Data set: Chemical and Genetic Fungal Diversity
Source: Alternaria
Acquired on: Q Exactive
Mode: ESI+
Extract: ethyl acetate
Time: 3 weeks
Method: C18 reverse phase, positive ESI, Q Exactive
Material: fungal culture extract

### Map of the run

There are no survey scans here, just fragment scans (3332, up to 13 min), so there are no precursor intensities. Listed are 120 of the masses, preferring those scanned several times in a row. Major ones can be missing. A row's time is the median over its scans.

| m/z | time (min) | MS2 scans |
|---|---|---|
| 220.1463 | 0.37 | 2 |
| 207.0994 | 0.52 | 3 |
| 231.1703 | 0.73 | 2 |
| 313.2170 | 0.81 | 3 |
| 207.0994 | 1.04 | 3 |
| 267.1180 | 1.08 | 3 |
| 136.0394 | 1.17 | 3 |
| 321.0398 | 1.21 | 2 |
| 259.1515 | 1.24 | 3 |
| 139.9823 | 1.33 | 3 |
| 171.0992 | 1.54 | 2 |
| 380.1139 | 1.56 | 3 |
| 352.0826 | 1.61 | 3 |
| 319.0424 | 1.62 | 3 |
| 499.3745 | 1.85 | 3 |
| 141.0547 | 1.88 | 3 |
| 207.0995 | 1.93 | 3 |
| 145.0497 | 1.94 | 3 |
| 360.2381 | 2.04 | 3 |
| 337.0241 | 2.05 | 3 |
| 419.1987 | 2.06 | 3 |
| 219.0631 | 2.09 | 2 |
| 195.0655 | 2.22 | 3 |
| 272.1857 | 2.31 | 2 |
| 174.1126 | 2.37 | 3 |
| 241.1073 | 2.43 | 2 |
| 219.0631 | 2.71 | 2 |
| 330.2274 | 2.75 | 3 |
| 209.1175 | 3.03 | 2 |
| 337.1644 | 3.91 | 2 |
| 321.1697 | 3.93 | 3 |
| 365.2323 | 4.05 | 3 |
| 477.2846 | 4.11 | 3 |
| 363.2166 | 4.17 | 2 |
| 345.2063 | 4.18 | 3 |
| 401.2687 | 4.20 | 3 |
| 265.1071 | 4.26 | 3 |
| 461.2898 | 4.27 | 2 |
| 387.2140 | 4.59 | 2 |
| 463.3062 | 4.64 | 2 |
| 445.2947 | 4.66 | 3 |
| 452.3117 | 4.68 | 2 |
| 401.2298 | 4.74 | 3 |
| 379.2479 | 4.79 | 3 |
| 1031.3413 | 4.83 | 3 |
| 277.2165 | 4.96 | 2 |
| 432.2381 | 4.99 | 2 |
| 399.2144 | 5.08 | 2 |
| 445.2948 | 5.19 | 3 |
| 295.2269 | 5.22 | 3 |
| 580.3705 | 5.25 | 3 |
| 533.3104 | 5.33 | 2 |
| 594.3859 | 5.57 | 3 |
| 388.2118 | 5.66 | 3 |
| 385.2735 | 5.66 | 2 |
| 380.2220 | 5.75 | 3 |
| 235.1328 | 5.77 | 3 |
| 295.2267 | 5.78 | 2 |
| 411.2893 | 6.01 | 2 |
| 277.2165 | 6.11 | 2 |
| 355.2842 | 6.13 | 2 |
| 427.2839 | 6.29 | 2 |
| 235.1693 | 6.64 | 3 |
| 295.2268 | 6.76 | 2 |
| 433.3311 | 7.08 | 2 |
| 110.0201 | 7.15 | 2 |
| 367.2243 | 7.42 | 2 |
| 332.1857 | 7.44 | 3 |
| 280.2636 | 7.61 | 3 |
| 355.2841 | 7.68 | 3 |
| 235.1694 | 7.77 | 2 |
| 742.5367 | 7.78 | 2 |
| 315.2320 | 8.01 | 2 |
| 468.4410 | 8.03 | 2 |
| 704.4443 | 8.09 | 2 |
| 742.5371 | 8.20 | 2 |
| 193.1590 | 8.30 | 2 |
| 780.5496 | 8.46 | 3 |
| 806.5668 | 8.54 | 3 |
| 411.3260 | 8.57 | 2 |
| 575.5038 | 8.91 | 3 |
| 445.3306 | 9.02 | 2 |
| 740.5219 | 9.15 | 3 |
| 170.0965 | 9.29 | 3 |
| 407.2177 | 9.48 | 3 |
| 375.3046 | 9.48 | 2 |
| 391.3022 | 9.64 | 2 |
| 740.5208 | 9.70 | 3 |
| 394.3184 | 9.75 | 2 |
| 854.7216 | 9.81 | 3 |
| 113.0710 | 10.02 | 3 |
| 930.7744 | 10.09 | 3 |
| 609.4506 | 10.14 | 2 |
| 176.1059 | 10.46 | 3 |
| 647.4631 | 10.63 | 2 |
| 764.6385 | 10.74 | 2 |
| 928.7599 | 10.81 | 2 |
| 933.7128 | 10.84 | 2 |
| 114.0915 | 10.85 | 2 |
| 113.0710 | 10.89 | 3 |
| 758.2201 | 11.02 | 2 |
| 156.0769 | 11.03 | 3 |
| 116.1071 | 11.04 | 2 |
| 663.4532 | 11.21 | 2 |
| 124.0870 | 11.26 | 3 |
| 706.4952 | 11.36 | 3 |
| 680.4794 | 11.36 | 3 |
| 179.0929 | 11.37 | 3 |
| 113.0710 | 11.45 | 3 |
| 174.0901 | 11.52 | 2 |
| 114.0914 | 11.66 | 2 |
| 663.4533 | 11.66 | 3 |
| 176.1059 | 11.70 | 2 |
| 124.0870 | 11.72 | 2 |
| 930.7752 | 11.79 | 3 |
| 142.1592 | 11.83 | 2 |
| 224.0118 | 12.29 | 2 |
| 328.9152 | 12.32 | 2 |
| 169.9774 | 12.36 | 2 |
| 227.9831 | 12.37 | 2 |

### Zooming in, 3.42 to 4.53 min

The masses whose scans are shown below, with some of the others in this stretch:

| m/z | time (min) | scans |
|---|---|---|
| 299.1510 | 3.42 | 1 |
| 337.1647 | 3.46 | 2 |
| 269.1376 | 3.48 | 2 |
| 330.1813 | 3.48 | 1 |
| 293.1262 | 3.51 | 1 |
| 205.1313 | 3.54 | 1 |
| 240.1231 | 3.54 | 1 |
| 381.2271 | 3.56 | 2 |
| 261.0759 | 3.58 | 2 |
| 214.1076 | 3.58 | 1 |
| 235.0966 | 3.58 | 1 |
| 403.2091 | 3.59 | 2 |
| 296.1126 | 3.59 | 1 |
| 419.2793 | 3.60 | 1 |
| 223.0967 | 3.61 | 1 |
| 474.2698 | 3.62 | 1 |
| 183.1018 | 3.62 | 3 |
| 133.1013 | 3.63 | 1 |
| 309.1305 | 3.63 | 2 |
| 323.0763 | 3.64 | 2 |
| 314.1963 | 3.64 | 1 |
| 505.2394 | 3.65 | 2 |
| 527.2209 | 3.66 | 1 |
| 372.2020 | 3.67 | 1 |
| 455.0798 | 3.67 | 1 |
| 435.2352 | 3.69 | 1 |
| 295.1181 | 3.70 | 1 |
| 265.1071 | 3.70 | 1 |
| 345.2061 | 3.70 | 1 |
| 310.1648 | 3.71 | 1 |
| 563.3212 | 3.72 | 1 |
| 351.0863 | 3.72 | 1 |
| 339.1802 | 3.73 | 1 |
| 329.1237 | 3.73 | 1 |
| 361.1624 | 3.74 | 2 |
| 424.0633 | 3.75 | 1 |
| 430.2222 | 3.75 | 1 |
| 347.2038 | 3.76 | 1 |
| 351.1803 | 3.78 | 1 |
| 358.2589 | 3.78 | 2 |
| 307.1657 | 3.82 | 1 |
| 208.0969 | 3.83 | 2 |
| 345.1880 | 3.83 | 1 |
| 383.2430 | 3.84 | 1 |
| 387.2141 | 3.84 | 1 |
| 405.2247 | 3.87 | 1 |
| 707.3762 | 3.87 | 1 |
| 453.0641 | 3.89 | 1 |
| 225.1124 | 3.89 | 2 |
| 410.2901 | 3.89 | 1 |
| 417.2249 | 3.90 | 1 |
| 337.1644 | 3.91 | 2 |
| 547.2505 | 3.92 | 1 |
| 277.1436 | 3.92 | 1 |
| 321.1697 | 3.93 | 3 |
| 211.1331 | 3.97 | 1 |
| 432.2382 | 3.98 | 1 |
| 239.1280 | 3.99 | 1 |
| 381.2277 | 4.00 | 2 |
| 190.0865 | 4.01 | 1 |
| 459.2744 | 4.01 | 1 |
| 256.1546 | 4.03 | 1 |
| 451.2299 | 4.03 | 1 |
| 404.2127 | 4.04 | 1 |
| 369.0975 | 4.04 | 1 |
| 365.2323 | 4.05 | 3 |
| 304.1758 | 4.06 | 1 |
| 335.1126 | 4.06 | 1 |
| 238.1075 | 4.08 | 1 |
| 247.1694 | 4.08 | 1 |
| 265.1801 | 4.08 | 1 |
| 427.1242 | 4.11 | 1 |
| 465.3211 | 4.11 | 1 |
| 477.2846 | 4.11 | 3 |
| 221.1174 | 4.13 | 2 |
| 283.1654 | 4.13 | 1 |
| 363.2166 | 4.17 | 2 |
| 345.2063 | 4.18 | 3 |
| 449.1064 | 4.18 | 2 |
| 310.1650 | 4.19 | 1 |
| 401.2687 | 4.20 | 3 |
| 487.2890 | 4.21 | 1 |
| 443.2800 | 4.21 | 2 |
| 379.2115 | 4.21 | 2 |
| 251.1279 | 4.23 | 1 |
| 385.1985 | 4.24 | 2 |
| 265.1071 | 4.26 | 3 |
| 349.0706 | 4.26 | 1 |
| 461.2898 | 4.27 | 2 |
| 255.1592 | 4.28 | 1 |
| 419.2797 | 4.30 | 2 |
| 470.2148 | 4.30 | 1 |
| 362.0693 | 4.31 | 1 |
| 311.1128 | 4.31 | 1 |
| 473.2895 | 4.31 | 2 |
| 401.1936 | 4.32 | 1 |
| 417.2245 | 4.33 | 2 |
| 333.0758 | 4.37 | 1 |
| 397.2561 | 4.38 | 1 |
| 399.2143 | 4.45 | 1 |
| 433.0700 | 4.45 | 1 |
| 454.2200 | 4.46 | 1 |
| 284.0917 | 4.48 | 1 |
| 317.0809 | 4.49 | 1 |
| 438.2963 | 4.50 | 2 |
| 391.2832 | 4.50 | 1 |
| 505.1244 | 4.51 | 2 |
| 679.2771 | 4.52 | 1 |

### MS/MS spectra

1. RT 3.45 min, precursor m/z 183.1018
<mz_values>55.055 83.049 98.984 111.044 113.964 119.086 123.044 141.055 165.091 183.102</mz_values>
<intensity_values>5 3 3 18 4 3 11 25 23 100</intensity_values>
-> Ion formula C10H15O3+; adduct and structure open.
Annotated peaks: 55.055 = C4H7+ (C6H8O3 lost); 83.049 = C5H7O+ (C5H8O2 lost); 111.044 = C6H7O2+ (C4H8O lost); 119.086 = C9H11+ (CH2O2 + H2O lost); 123.044 = C7H7O2+ (C3H8O lost); 141.055 = C7H9O3+ (C3H6 lost); 165.091 = C10H13O2+ (H2O lost); 183.102 = precursor

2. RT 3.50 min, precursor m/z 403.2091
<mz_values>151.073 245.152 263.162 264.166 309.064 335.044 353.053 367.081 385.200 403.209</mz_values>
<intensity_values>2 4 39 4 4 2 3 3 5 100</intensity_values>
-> C21H32NaO6+; most likely C21H32O6 as [M+Na]+. No structure assigned. This scan alone may not settle the call.
Annotated peaks: 245.152 = C14H22NaO2+ (C7H10O4 lost); 263.162 = C14H24NaO3+ (C7H8O3 lost); 385.200 = C21H30NaO5+ (H2O lost); 403.209 = precursor

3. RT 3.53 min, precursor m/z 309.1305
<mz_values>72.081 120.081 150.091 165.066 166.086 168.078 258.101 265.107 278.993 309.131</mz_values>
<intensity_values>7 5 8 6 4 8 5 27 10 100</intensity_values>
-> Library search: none. Formula: undetermined. Small ions: 150.091 C9H12NO+, 120.081 C8H10N+, 72.081 C4H10N+.

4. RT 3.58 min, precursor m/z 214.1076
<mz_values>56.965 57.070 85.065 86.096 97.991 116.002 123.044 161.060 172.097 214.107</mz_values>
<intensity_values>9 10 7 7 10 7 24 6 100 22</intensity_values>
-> C10H16NO4+; most likely C10H15NO4 as [M+H]+. No structure assigned.
Annotated peaks: 57.070 = C4H9+ (C6H7NO4 lost); 85.065 = C5H9O+ (C5H7NO3 lost); 86.096 = C5H12N+ (C5H4O4 lost); 123.044 = C7H7O2+ (C3H9NO2 lost); 161.060 = C10H9O2+ (2 H2O + NH3 lost); 172.097 = C8H14NO3+ (C2H2O lost); 214.107 = precursor

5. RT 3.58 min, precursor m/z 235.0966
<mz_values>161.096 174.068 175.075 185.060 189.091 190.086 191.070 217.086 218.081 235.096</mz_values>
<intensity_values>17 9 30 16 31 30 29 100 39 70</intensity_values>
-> C13H15O4+; most likely C13H14O4 as [M+H]+. No structure assigned.
Annotated peaks: 161.096 = C11H13O+ (C2H2O3 lost); 175.075 = C11H11O2+ (C2H4O2 lost); 185.060 = C12H9O2+; 189.091 = C12H13O2+ (CH2O2 lost); 191.070 = C11H11O3+ (C2H4O lost); 217.086 = C13H13O3+ (H2O lost); 235.096 = precursor

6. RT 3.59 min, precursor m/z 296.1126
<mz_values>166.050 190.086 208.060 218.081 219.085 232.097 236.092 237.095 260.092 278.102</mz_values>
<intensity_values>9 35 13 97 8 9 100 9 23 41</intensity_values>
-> C14H18NO6+; most likely C14H17NO6 as [M+H]+. No structure assigned.
Annotated peaks: 166.050 = C8H8NO3+ (C6H10O3 lost); 190.086 = C11H12NO2+ (C3H6O4 lost); 208.060 = C10H10NO4+ (C4H8O2 lost); 218.081 = C12H12NO3+ (C2H6O3 lost); 232.097 = C13H14NO3+ (CH2O2 + H2O lost); 236.092 = C12H14NO4+ (C2H4O2 lost); 260.092 = C14H14NO4+ (2 H2O lost); 278.102 = C14H16NO5+ (H2O lost)

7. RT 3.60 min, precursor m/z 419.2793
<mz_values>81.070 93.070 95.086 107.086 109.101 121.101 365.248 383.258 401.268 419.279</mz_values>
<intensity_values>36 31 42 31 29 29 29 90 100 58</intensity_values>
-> C25H39O5+; most likely C25H38O5 as [M+H]+. No structure assigned.
Annotated peaks: 81.070 = C6H9+; 93.070 = C7H9+; 95.086 = C7H11+; 107.086 = C8H11+; 109.101 = C8H13+; 365.248 = C25H33O2+ (3 H2O lost); 383.258 = C25H35O3+ (2 H2O lost); 401.268 = C25H37O4+ (H2O lost); 419.279 = precursor

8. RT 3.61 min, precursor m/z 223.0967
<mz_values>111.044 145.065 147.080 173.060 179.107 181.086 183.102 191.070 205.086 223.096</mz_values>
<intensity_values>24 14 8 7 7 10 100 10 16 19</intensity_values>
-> Ion formula C12H15O4+; adduct and structure open.
Annotated peaks: 111.044 = C6H7O2+ (C6H8O2 lost); 145.065 = C10H9O+ (C2H6O3 lost); 147.080 = C10H11O+ (C2H4O3 lost); 173.060 = C11H9O2+; 179.107 = C11H15O2+ (CO2 lost); 181.086 = C10H13O3+ (C2H2O lost); 191.070 = C11H11O3+ (CH4O lost); 205.086 = C12H13O3+ (H2O lost); 223.096 = precursor

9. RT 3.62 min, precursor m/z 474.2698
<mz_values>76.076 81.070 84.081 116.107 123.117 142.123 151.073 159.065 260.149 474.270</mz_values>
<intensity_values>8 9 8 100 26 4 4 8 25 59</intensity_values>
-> Ion formula probably C23H40NO9+.
Annotated peaks: 76.076 = C3H10NO+; 81.070 = C6H9+; 84.081 = C5H10N+; 116.107 = C6H14NO+; 123.117 = C9H15+; 142.123 = C8H16NO+; 159.065 = C7H11O4+; 260.149 = C12H22NO5+; 474.270 = precursor

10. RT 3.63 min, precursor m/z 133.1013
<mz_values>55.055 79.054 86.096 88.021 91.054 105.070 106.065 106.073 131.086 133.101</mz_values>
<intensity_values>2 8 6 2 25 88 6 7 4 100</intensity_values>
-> Ion formula C10H13+; adduct and structure open.
Annotated peaks: 79.054 = C6H7+ (C4H6 lost); 91.054 = C7H7+ (C3H6 lost); 105.070 = C8H9+ (C2H4 lost); 133.101 = precursor

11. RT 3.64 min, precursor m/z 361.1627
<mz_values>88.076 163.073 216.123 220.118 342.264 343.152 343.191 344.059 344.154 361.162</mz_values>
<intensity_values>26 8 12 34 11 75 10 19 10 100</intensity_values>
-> C18H26NaO6+; most likely C18H26O6 as [M+Na]+. No structure assigned.

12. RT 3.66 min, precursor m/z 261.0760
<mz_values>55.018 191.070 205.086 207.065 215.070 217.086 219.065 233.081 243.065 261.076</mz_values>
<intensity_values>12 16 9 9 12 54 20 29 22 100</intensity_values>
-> Ion formula C14H13O5+; adduct and structure open.
Annotated peaks: 55.018 = C3H3O+; 191.070 = C11H11O3+ (C3H2O2 lost); 205.086 = C12H13O3+ (C2O2 lost); 207.065 = C11H11O4+ (C3H2O lost); 215.070 = C13H11O3+ (CH2O2 lost); 217.086 = C13H13O3+ (CO2 lost); 219.065 = C12H11O4+ (C2H2O lost); 233.081 = C13H13O4+ (CO lost); 243.065 = C14H11O4+ (H2O lost); 261.076 = precursor

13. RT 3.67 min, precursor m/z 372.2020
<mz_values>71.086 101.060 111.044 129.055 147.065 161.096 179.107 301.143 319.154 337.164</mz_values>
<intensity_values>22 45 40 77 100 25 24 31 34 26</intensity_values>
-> C18H30NO7+; most likely C18H26O7 as [M+NH4]+. No structure assigned.
Annotated peaks: 71.086 = C5H11+; 101.060 = C5H9O2+; 111.044 = C6H7O2+; 129.055 = C6H9O3+; 147.065 = C6H11O4+; 161.096 = C11H13O+; 179.107 = C11H15O2+ (C7H15NO5 lost); 301.143 = C18H21O4+; 319.154 = C18H23O5+ (2 H2O + NH3 lost); 337.164 = C18H25O6+ (H2O + NH3 lost)

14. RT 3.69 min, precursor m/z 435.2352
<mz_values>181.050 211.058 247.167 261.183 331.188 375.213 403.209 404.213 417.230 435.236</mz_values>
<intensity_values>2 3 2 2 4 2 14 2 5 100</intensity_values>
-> C22H36NaO7+; most likely C22H36O7 as [M+Na]+. No structure assigned.
Annotated peaks: 181.050 = C9H9O4+; 211.058 = C8H12NaO5+; 247.167 = C14H24NaO2+ (C8H12O5 lost); 261.183 = C15H26NaO2+ (C7H10O5 lost); 331.188 = C18H28NaO4+ (C4H8O3 lost); 375.213 = C20H32NaO5+ (C2H4O2 lost); 403.209 = C21H32NaO6+ (CH4O lost); 435.236 = precursor

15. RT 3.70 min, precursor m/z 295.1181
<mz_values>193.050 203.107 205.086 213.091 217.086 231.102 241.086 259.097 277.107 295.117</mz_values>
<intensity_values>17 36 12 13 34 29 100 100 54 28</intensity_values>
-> C15H19O6+; most likely C15H18O6 as [M+H]+. No structure assigned.
Chance of each structure for C15H18O6 [M+H]+: COc1cc(O)c2c(c1)C1CC(O)C(O)CC1(C)OC2=O 0.29; Scytalol A, COc1cc(O)c2c(c1)C(O)C1CC(C)(O)OCC1C2=O 0.03; something else 0.68
Annotated peaks: 193.050 = C10H9O4+ (C5H10O2 lost); 203.107 = C13H15O2+ (C2H4O4 lost); 205.086 = C12H13O3+ (C3H6O3 lost); 213.091 = C14H13O2+; 217.086 = C13H13O3+ (C2H6O3 lost); 231.102 = C14H15O3+ (CH2O2 + H2O lost); 241.086 = C15H13O3+ (3 H2O lost); 259.097 = C15H15O4+ (2 H2O lost); 277.107 = C15H17O5+ (H2O lost); 295.117 = precursor

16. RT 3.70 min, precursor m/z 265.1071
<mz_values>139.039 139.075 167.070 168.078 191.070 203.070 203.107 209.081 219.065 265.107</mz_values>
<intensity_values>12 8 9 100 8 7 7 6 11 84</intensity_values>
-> Ion formula C14H17O5+; adduct and structure open.
Annotated peaks: 139.039 = C7H7O3+ (C7H10O2 lost); 139.075 = C8H11O2+ (C6H6O3 lost); 167.070 = C9H11O3+ (C5H6O2 lost); 168.078 = C9H12O3+•; 191.070 = C11H11O3+ (C3H6O2 lost); 203.070 = C12H11O3+ (C2H6O2 lost); 203.107 = C13H15O2+ (CH2O3 lost); 209.081 = C11H13O4+ (C3H4O lost); 219.065 = C12H11O4+ (C2H6O lost); 265.107 = precursor

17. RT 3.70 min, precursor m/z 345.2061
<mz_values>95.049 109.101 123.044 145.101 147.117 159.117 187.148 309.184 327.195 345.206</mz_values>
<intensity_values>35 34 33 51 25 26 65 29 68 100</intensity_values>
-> Ion formula C21H29O4+; adduct and structure open.
Annotated peaks: 95.049 = C6H7O+; 109.101 = C8H13+; 123.044 = C7H7O2+; 145.101 = C11H13+; 147.117 = C11H15+ (C10H14O4 lost); 159.117 = C12H15+ (C9H14O4 lost); 187.148 = C14H19+ (C7H10O4 lost); 309.184 = C21H25O2+ (2 H2O lost); 327.195 = C21H27O3+ (H2O lost); 345.206 = precursor

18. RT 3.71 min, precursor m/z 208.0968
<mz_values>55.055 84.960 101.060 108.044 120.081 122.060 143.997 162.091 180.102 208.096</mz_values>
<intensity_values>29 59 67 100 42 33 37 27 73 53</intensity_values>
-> Ion formula C11H14NO3+; adduct and structure open.
Annotated peaks: 55.055 = C4H7+ (C7H7NO3 lost); 101.060 = C5H9O2+ (C6H5NO lost); 108.044 = C6H6NO+ (C5H8O2 lost); 120.081 = C8H10N+ (C3H4O3 lost); 122.060 = C7H8NO+ (C4H6O2 lost); 162.091 = C10H12NO+ (CH2O2 lost); 180.102 = C10H14NO2+ (CO lost); 208.096 = precursor

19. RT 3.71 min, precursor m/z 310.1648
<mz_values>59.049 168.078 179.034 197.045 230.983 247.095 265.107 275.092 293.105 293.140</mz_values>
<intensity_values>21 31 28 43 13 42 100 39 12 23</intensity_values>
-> C16H24NO5+; most likely C16H20O5 as [M+NH4]+. No structure assigned.
Annotated peaks: 59.049 = C3H7O+; 168.078 = C9H12O3+•; 179.034 = C9H7O4+ (C7H17NO lost); 197.045 = C9H9O5+ (C7H15N lost); 265.107 = C14H17O5+ (C2H7N lost)

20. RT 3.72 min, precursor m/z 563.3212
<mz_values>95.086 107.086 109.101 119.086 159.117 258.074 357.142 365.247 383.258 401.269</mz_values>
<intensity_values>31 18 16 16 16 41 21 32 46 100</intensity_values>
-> C31H47O9+; most likely C31H46O9 as [M+H]+. No structure assigned.
Annotated peaks: 95.086 = C7H11+; 107.086 = C8H11+; 109.101 = C8H13+; 119.086 = C9H11+; 159.117 = C12H15+; 258.074 = C11H14O7+•; 365.247 = C25H33O2+ (C6H14O7 lost); 383.258 = C25H35O3+ (C6H12O6 lost); 401.269 = C25H37O4+ (C6H10O5 lost)

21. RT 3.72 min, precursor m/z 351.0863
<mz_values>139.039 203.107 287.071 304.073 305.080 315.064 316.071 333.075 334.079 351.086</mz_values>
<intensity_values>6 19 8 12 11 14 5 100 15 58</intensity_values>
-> C20H15O6+; most likely C20H14O6 as [M+H]+. No structure assigned.
Chance of each structure for C20H14O6 [M+H]+: O=C1C=Cc2c3c4c(c(O)ccc4c4ccc(O)c1c24)C(O)C(O)C3O 0.14; Stemphyltoxin II, O=C1CCC2(O)c3c(ccc(O)c31)-c1ccc(O)c3c1C2C1OC1C3=O 0.08; Alteichin, O=C1CC(O)C2c3c(ccc(O)c31)-c1ccc(O)c3c1C2(O)C=CC3=O 0.05; something else 0.73
Annotated peaks: 139.039 = C7H7O3+; 287.071 = C19H11O3+ (CH2O2 + H2O lost); 304.073 = C19H12O4+•; 305.080 = C19H13O4+ (CH2O2 lost); 315.064 = C20H11O4+ (2 H2O lost); 333.075 = C20H13O5+ (H2O lost); 351.086 = precursor

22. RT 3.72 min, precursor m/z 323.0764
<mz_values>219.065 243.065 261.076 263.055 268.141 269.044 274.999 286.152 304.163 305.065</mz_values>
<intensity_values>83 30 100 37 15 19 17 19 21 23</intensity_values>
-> C15H15O8+; most likely C15H14O8 as [M+H]+. No structure assigned.
Chance of each structure for C15H14O8 [M+H]+: COc1cc(O)c(C(=O)O)c(C2=CC(=O)OC2(C)CC(=O)O)c1 0.31; COc1cc(O)c2c(c1)C1(CC(=O)O)OC(=O)CC1(C)OC2=O 0.08; COc1cc(O)c2c(c1)C(=CC(=O)O)C(C)(CC(=O)O)OC2=O 0.06; something else 0.55
Annotated peaks: 219.065 = C12H11O4+ (C3H4O4 lost); 243.065 = C14H11O4+ (CH4O4 lost); 261.076 = C14H13O5+ (CH2O3 lost); 263.055 = C13H11O6+ (C2H4O2 lost); 269.044 = C15H9O5+ (3 H2O lost); 305.065 = C15H13O7+ (H2O lost)

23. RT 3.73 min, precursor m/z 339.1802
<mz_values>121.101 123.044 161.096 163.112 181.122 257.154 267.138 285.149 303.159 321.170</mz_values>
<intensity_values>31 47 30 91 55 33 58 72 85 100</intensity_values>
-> Comes out with scan 11, and together they fit one molecule, C18H26O6, as [M+Na]+ there and [M+H]+ here. That would make the ion C18H27O6+.
Annotated peaks: 123.044 = C7H7O2+; 161.096 = C11H13O+ (C7H14O5 lost); 163.112 = C11H15O+ (C7H12O5 lost); 181.122 = C11H17O2+ (C7H10O4 lost); 257.154 = C17H21O2+; 267.138 = C18H19O2+; 285.149 = C18H21O3+ (3 H2O lost); 303.159 = C18H23O4+ (2 H2O lost); 321.170 = C18H25O5+ (H2O lost)

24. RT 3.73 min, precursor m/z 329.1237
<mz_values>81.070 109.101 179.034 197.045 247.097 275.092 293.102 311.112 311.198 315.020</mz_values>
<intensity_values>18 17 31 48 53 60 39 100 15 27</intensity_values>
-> C15H21O8+; most likely C15H20O8 as [M+H]+. No structure assigned.
Annotated peaks: 81.070 = C6H9+; 109.101 = C8H13+; 179.034 = C9H7O4+ (C6H14O4 lost); 197.045 = C9H9O5+ (C6H12O3 lost); 247.097 = C14H15O4+; 275.092 = C15H15O5+ (3 H2O lost); 293.102 = C15H17O6+ (2 H2O lost); 311.112 = C15H19O7+ (H2O lost)

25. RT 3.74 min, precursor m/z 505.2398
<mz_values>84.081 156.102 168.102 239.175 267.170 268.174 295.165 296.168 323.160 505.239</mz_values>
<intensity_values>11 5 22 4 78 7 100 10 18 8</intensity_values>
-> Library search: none. Tentative formulas, best first: C23H41N2O6S2+, score 0.14. Small ions: 84.081 C5H10N+.

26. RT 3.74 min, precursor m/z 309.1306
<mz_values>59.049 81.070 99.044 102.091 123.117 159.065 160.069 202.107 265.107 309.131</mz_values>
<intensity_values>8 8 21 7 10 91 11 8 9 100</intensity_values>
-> Ion formula probably C14H22NaO6+. This ion alone may not settle the call.
Annotated peaks: 59.049 = C3H7O+; 81.070 = C6H9+; 99.044 = C5H7O2+; 123.117 = C9H15+ (C5H7NaO6 lost); 159.065 = C7H11O4+ (C7H11NaO2 lost); 309.131 = precursor

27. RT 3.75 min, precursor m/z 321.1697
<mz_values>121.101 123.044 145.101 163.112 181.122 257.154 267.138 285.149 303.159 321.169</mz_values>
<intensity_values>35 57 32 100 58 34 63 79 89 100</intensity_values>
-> Ion formula C18H25O5+; adduct and structure open.
Annotated peaks: 123.044 = C7H7O2+ (C11H18O3 lost); 145.101 = C11H13+ (C7H12O5 lost); 163.112 = C11H15O+ (C7H10O4 lost); 181.122 = C11H17O2+ (C7H8O3 lost); 257.154 = C17H21O2+ (CH2O2 + H2O lost); 267.138 = C18H19O2+ (3 H2O lost); 285.149 = C18H21O3+ (2 H2O lost); 303.159 = C18H23O4+ (H2O lost); 321.169 = precursor

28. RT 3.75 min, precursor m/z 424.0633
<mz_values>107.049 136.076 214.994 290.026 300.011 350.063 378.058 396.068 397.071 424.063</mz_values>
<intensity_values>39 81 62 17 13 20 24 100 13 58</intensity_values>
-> C17H18N3O6S2+; most likely C17H17N3O6S2 as [M+H]+. No structure assigned.
Annotated peaks: 107.049 = C7H7O+; 136.076 = C8H10NO+; 290.026 = C9H12N3O4S2+ (C8H6O2 lost); 300.011 = C10H10N3O4S2+ (C7H8O2 lost); 350.063 = C15H16N3O3S2+ (C2H2O3 lost); 378.058 = C16H16N3O4S2+ (CH2O2 lost); 396.068 = C16H18N3O5S2+ (CO lost); 424.063 = precursor

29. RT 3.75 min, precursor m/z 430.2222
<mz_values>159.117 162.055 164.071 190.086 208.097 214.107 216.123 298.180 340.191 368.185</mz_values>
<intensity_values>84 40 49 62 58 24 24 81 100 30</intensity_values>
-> Ion formula C24H32NO6+; adduct and structure open.
Annotated peaks: 159.117 = C12H15+; 162.055 = C9H8NO2+; 164.071 = C9H10NO2+; 190.086 = C11H12NO2+; 208.097 = C11H14NO3+; 214.107 = C10H16NO4+; 216.123 = C10H18NO4+; 298.180 = C19H24NO2+ (C5H8O4 lost); 340.191 = C21H26NO3+ (C3H6O3 lost); 368.185 = C22H26NO4+ (C2H6O2 lost)

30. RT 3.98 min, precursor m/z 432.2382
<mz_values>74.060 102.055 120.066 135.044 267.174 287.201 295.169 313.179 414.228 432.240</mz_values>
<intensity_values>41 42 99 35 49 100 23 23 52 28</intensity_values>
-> Ion formula probably C24H34NO6+.
Annotated peaks: 74.060 = C3H8NO+; 102.055 = C4H8NO2+; 120.066 = C4H10NO3+; 135.044 = C8H7O2+; 267.174 = C19H23O+ (C5H11NO5 lost); 287.201 = C19H27O2+ (C5H7NO4 lost); 295.169 = C20H23O2+ (C4H11NO4 lost); 313.179 = C20H25O3+ (C4H9NO3 lost); 414.228 = C24H32NO5+ (H2O lost); 432.240 = precursor

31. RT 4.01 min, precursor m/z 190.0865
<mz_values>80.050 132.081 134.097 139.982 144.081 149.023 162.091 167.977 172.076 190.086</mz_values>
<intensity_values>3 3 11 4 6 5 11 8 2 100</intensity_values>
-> Ion formula C11H12NO2+; adduct and structure open.
Annotated peaks: 80.050 = C5H6N+ (C6H6O2 lost); 132.081 = C9H10N+ (C2H2O2 lost); 134.097 = C9H12N+ (C2O2 lost); 144.081 = C10H10N+ (CH2O2 lost); 162.091 = C10H12NO+ (CO lost); 172.076 = C11H10NO+ (H2O lost); 190.086 = precursor

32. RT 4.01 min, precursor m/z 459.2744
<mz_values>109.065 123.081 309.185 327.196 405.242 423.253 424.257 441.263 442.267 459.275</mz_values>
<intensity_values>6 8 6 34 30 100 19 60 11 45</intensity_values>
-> Ion formula C27H39O6+; adduct and structure open.
Annotated peaks: 109.065 = C7H9O+; 123.081 = C8H11O+; 309.185 = C21H25O2+ (C6H14O4 lost); 327.196 = C21H27O3+ (C6H12O3 lost); 405.242 = C27H33O3+ (3 H2O lost); 423.253 = C27H35O4+ (2 H2O lost); 441.263 = C27H37O5+ (H2O lost); 459.275 = precursor

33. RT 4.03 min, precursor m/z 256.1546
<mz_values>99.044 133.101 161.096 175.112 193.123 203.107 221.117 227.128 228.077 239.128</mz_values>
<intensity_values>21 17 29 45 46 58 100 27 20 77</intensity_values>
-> Ion formula C13H22NO4+; adduct and structure open.
Annotated peaks: 99.044 = C5H7O2+ (C8H15NO2 lost); 133.101 = C10H13+ (C3H9NO4 lost); 161.096 = C11H13O+; 175.112 = C12H15O+; 193.123 = C12H17O2+ (CH5NO2 lost); 203.107 = C13H15O2+ (2 H2O + NH3 lost); 221.117 = C13H17O3+ (H2O + NH3 lost); 227.128 = C12H19O4+ (CH3N lost); 239.128 = C13H19O4+ (NH3 lost)

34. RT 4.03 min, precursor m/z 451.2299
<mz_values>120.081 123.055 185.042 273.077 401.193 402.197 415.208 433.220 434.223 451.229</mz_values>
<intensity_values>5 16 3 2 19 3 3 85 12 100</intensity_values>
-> C22H36NaO8+; most likely C22H36O8 as [M+Na]+. No structure assigned.
Annotated peaks: 433.220 = C22H34NaO7+ (H2O lost); 451.229 = precursor

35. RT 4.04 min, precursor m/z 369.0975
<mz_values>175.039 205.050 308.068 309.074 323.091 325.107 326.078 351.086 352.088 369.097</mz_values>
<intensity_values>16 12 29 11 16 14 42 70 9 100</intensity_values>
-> Ion formula C20H17O7+; adduct and structure open.
Annotated peaks: 175.039 = C10H7O3+ (C10H10O4 lost); 205.050 = C11H9O4+ (C9H8O3 lost); 308.068 = C18H12O5+•; 323.091 = C19H15O5+ (CH2O2 lost); 325.107 = C19H17O5+ (CO2 lost); 326.078 = C18H14O6+•; 351.086 = C20H15O6+ (H2O lost); 369.097 = precursor

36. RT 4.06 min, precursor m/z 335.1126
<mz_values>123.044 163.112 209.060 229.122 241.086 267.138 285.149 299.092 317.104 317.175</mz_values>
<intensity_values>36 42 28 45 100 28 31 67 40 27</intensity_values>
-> C17H19O7+; most likely C17H18O7 as [M+H]+. No structure assigned.
Annotated peaks: 123.044 = C7H7O2+; 163.112 = C11H15O+ (C6H4O6 lost); 209.060 = C14H9O2+; 229.122 = C15H17O2+ (C2H2O5 lost); 241.086 = C15H13O3+ (C2H6O4 lost); 299.092 = C17H15O5+ (2 H2O lost)

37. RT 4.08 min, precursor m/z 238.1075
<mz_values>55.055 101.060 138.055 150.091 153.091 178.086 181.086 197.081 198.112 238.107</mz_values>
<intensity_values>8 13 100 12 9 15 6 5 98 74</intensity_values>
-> Ion formula C12H16NO4+; adduct and structure open.
Annotated peaks: 55.055 = C4H7+ (C8H9NO4 lost); 101.060 = C5H9O2+ (C7H7NO2 lost); 138.055 = C7H8NO2+ (C5H8O2 lost); 150.091 = C9H12NO+ (C3H4O3 lost); 153.091 = C9H13O2+ (C3H3NO2 lost); 178.086 = C10H12NO2+ (C2H4O2 lost); 181.086 = C10H13O3+ (C2H3NO lost); 197.081 = C10H13O4+ (C2H3N lost); 238.107 = precursor

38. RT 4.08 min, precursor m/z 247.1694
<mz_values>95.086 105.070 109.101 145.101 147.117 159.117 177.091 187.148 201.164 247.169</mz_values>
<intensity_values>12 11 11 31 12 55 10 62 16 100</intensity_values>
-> Ion formula C16H23O2+; adduct and structure open.
Annotated peaks: 95.086 = C7H11+ (C9H12O2 lost); 105.070 = C8H9+ (C8H14O2 lost); 109.101 = C8H13+ (C8H10O2 lost); 145.101 = C11H13+ (C5H10O2 lost); 147.117 = C11H15+ (C5H8O2 lost); 159.117 = C12H15+ (C4H8O2 lost); 177.091 = C11H13O2+ (C5H10 lost); 187.148 = C14H19+ (C2H4O2 lost); 201.164 = C15H21+ (CH2O2 lost); 247.169 = precursor

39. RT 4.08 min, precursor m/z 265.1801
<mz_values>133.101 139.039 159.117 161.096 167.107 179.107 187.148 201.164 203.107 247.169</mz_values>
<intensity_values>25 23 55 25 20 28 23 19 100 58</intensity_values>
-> Ion formula C16H25O3+; adduct and structure open.
Annotated peaks: 133.101 = C10H13+ (C6H12O3 lost); 139.039 = C7H7O3+ (C9H18 lost); 159.117 = C12H15+ (C4H10O3 lost); 161.096 = C11H13O+ (C5H12O2 lost); 167.107 = C10H15O2+ (C6H10O lost); 179.107 = C11H15O2+ (C5H10O lost); 187.148 = C14H19+ (C2H6O3 lost); 201.164 = C15H21+ (CH2O2 + H2O lost); 203.107 = C13H15O2+; 247.169 = C16H23O2+ (H2O lost)

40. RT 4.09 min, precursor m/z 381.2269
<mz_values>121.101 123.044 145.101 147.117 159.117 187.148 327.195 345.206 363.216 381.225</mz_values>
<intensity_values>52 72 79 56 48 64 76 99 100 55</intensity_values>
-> Ion formula C21H33O6+; adduct and structure open. Likely class: Prenol lipids.
Annotated peaks: 123.044 = C7H7O2+; 145.101 = C11H13+; 147.117 = C11H15+; 159.117 = C12H15+; 187.148 = C14H19+ (C7H14O6 lost); 327.195 = C21H27O3+ (3 H2O lost); 345.206 = C21H29O4+ (2 H2O lost); 363.216 = C21H31O5+ (H2O lost); 381.225 = precursor

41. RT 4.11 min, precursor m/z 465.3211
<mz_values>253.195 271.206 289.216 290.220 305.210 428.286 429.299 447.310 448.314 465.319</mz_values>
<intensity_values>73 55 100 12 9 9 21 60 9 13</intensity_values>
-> Ion formula C27H45O6+; adduct and structure open. Likely class: Steroids and steroid derivatives.
Annotated peaks: 253.195 = C19H25+; 271.206 = C19H27O+ (C8H18O5 lost); 289.216 = C19H29O2+ (C8H16O4 lost); 305.210 = C19H29O3+ (C8H16O3 lost); 429.299 = C27H41O4+ (2 H2O lost); 447.310 = C27H43O5+ (H2O lost); 465.319 = precursor

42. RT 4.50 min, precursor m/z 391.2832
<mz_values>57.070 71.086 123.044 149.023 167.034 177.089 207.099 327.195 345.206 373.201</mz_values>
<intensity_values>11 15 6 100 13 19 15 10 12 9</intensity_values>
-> Ion formula probably C24H39O4+. Likely class: Benzene and substituted derivatives.
Annotated peaks: 57.070 = C4H9+; 71.086 = C5H11+; 123.044 = C7H7O2+; 149.023 = C8H5O3+; 167.034 = C8H7O4+

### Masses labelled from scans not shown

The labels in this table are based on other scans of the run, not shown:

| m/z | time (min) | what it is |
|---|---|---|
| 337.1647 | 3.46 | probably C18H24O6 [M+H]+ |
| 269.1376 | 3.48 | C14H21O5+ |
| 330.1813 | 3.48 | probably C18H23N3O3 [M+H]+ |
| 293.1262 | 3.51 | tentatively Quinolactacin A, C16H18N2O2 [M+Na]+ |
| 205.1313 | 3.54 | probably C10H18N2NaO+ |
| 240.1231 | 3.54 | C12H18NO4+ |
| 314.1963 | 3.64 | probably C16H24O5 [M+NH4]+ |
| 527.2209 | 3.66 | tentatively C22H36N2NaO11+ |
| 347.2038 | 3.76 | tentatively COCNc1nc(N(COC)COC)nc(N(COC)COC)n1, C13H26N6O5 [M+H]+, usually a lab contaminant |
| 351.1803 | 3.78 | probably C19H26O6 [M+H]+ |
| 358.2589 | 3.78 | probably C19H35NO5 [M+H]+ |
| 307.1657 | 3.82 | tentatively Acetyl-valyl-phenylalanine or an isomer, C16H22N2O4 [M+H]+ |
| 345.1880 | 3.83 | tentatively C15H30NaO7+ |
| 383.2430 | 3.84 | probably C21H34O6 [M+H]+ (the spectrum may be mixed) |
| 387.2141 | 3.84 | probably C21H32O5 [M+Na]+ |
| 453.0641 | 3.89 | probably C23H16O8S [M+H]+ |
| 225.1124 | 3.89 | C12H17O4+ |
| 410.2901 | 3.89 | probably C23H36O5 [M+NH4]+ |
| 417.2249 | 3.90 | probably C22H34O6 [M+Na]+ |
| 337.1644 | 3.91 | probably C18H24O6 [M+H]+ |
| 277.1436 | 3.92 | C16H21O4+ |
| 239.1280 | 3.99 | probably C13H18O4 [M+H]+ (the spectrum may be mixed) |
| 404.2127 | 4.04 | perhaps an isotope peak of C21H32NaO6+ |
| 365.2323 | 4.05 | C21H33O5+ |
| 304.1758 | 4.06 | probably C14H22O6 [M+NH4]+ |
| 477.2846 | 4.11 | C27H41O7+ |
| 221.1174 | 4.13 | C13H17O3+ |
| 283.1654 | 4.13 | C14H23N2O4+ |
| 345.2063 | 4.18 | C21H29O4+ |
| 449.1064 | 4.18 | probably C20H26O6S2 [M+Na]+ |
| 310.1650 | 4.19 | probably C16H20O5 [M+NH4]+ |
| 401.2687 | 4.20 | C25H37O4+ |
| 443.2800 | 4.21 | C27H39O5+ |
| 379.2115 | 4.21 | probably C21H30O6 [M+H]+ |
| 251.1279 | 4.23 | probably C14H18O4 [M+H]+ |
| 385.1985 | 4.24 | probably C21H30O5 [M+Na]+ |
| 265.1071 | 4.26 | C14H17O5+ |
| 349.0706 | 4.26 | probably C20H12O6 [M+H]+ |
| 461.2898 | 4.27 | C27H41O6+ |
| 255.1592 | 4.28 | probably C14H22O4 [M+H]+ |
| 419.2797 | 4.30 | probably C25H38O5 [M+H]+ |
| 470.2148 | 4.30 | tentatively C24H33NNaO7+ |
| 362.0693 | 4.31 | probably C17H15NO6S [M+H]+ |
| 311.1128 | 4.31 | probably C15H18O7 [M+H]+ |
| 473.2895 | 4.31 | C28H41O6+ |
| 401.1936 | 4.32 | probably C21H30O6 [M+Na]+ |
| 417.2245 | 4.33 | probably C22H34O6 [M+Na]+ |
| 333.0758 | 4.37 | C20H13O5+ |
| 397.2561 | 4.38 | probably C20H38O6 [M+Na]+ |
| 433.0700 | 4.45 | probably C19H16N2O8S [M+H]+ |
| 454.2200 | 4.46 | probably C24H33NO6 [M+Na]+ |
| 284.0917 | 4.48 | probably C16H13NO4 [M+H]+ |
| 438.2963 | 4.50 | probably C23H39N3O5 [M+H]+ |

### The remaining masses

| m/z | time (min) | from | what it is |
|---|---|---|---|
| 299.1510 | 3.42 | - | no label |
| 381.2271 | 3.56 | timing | probably [M+H]+ of the molecule that gives 403.2091 (C21H32O6) |
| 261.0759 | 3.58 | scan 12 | C14H13O5+ |
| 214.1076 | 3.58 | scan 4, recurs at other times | probably C10H15NO4 [M+H]+ (perhaps background, or a peak's tail) |
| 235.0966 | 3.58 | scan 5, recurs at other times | probably C13H14O4 [M+H]+ (perhaps background, or a peak's tail) |
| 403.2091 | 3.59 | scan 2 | probably C21H32O6 [M+Na]+ |
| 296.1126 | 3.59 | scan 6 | probably C14H17NO6 [M+H]+ |
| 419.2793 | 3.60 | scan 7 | probably C25H38O5 [M+H]+ |
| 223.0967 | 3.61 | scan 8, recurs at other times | C12H15O4+ (perhaps background, or a peak's tail) |
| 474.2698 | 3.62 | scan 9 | tentatively C23H40NO9+ |
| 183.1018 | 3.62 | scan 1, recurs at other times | C10H15O3+ (perhaps background, or a peak's tail) |
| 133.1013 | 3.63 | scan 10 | C10H13+ |
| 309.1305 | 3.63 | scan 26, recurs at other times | tentatively C14H22NaO6+ (perhaps background, or a peak's tail) |
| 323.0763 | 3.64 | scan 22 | probably C15H14O8 [M+H]+ |
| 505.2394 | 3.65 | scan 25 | no label |
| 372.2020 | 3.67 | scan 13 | probably C18H26O7 [M+NH4]+ |
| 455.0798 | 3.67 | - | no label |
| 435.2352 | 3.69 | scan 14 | probably C22H36O7 [M+Na]+ |
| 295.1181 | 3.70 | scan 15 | probably C15H18O6 [M+H]+ |
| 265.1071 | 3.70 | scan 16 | C14H17O5+ |
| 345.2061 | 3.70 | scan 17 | C21H29O4+ |
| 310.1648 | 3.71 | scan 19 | probably C16H20O5 [M+NH4]+ |
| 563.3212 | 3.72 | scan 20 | probably C31H46O9 [M+H]+ |
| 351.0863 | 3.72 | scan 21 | probably C20H14O6 [M+H]+ |
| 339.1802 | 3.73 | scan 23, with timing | probably [M+H]+ of the molecule that gives 361.1624 (C18H26O6) |
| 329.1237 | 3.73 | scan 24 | probably C15H20O8 [M+H]+ |
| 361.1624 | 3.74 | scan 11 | probably C18H26O6 [M+Na]+ |
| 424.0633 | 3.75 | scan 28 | probably C17H17N3O6S2 [M+H]+ |
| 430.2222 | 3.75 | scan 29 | C24H32NO6+ |
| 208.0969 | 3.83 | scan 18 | C11H14NO3+ |
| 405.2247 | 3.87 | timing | probably [M+Na]+ of the molecule that gives 383.2430 (C21H34O6) |
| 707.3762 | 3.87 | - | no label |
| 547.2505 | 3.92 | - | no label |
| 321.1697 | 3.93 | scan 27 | C18H25O5+ |
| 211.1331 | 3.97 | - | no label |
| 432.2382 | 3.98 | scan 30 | tentatively C24H34NO6+ |
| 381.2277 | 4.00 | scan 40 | C21H33O6+ |
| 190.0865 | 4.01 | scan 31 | C11H12NO2+ |
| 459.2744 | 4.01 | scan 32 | C27H39O6+ |
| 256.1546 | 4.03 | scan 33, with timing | probably [M+NH4]+ of the molecule that gives 239.1280 (C13H18O4) |
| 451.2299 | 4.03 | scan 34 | probably C22H36O8 [M+Na]+ |
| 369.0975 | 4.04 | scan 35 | C20H17O7+ |
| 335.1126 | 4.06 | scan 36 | probably C17H18O7 [M+H]+ |
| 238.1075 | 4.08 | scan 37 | C12H16NO4+ |
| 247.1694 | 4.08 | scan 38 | C16H23O2+ |
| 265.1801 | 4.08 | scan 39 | C16H25O3+ |
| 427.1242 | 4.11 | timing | probably [M+H]+ of the molecule that gives 449.1064 (C20H26O6S2) |
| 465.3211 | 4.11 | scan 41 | C27H45O6+ |
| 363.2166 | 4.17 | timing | probably [M+H]+ of the molecule that gives 385.1985 (C21H30O5) |
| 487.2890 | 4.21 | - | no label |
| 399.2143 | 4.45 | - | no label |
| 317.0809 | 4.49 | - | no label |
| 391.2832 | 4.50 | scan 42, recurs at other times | tentatively C24H39O4+ (perhaps background, or a peak's tail) |
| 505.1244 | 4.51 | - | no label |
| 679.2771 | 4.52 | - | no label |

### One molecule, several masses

- At 3.59 min, 2 masses probably come from one molecule, C21H32O6: 403.2091 [M+Na]+ and 381.2271 [M+H]+.
- At 3.74 min, 2 masses probably come from one molecule, C18H26O6: 361.1624 [M+Na]+ and 339.1802 [M+H]+.
- At 3.84 min, 2 masses probably come from one molecule, C21H34O6: 383.2430 [M+H]+ and 405.2247 [M+Na]+.
- At 3.99 min, 2 masses probably come from one molecule, C13H18O4: 239.1280 [M+H]+ and 256.1546 [M+NH4]+.
- At 4.18 min, 2 masses probably come from one molecule, C20H26O6S2: 449.1064 [M+Na]+ and 427.1242 [M+H]+.
- At 4.24 min, 2 masses probably come from one molecule, C21H30O5: 385.1985 [M+Na]+ and 363.2166 [M+H]+.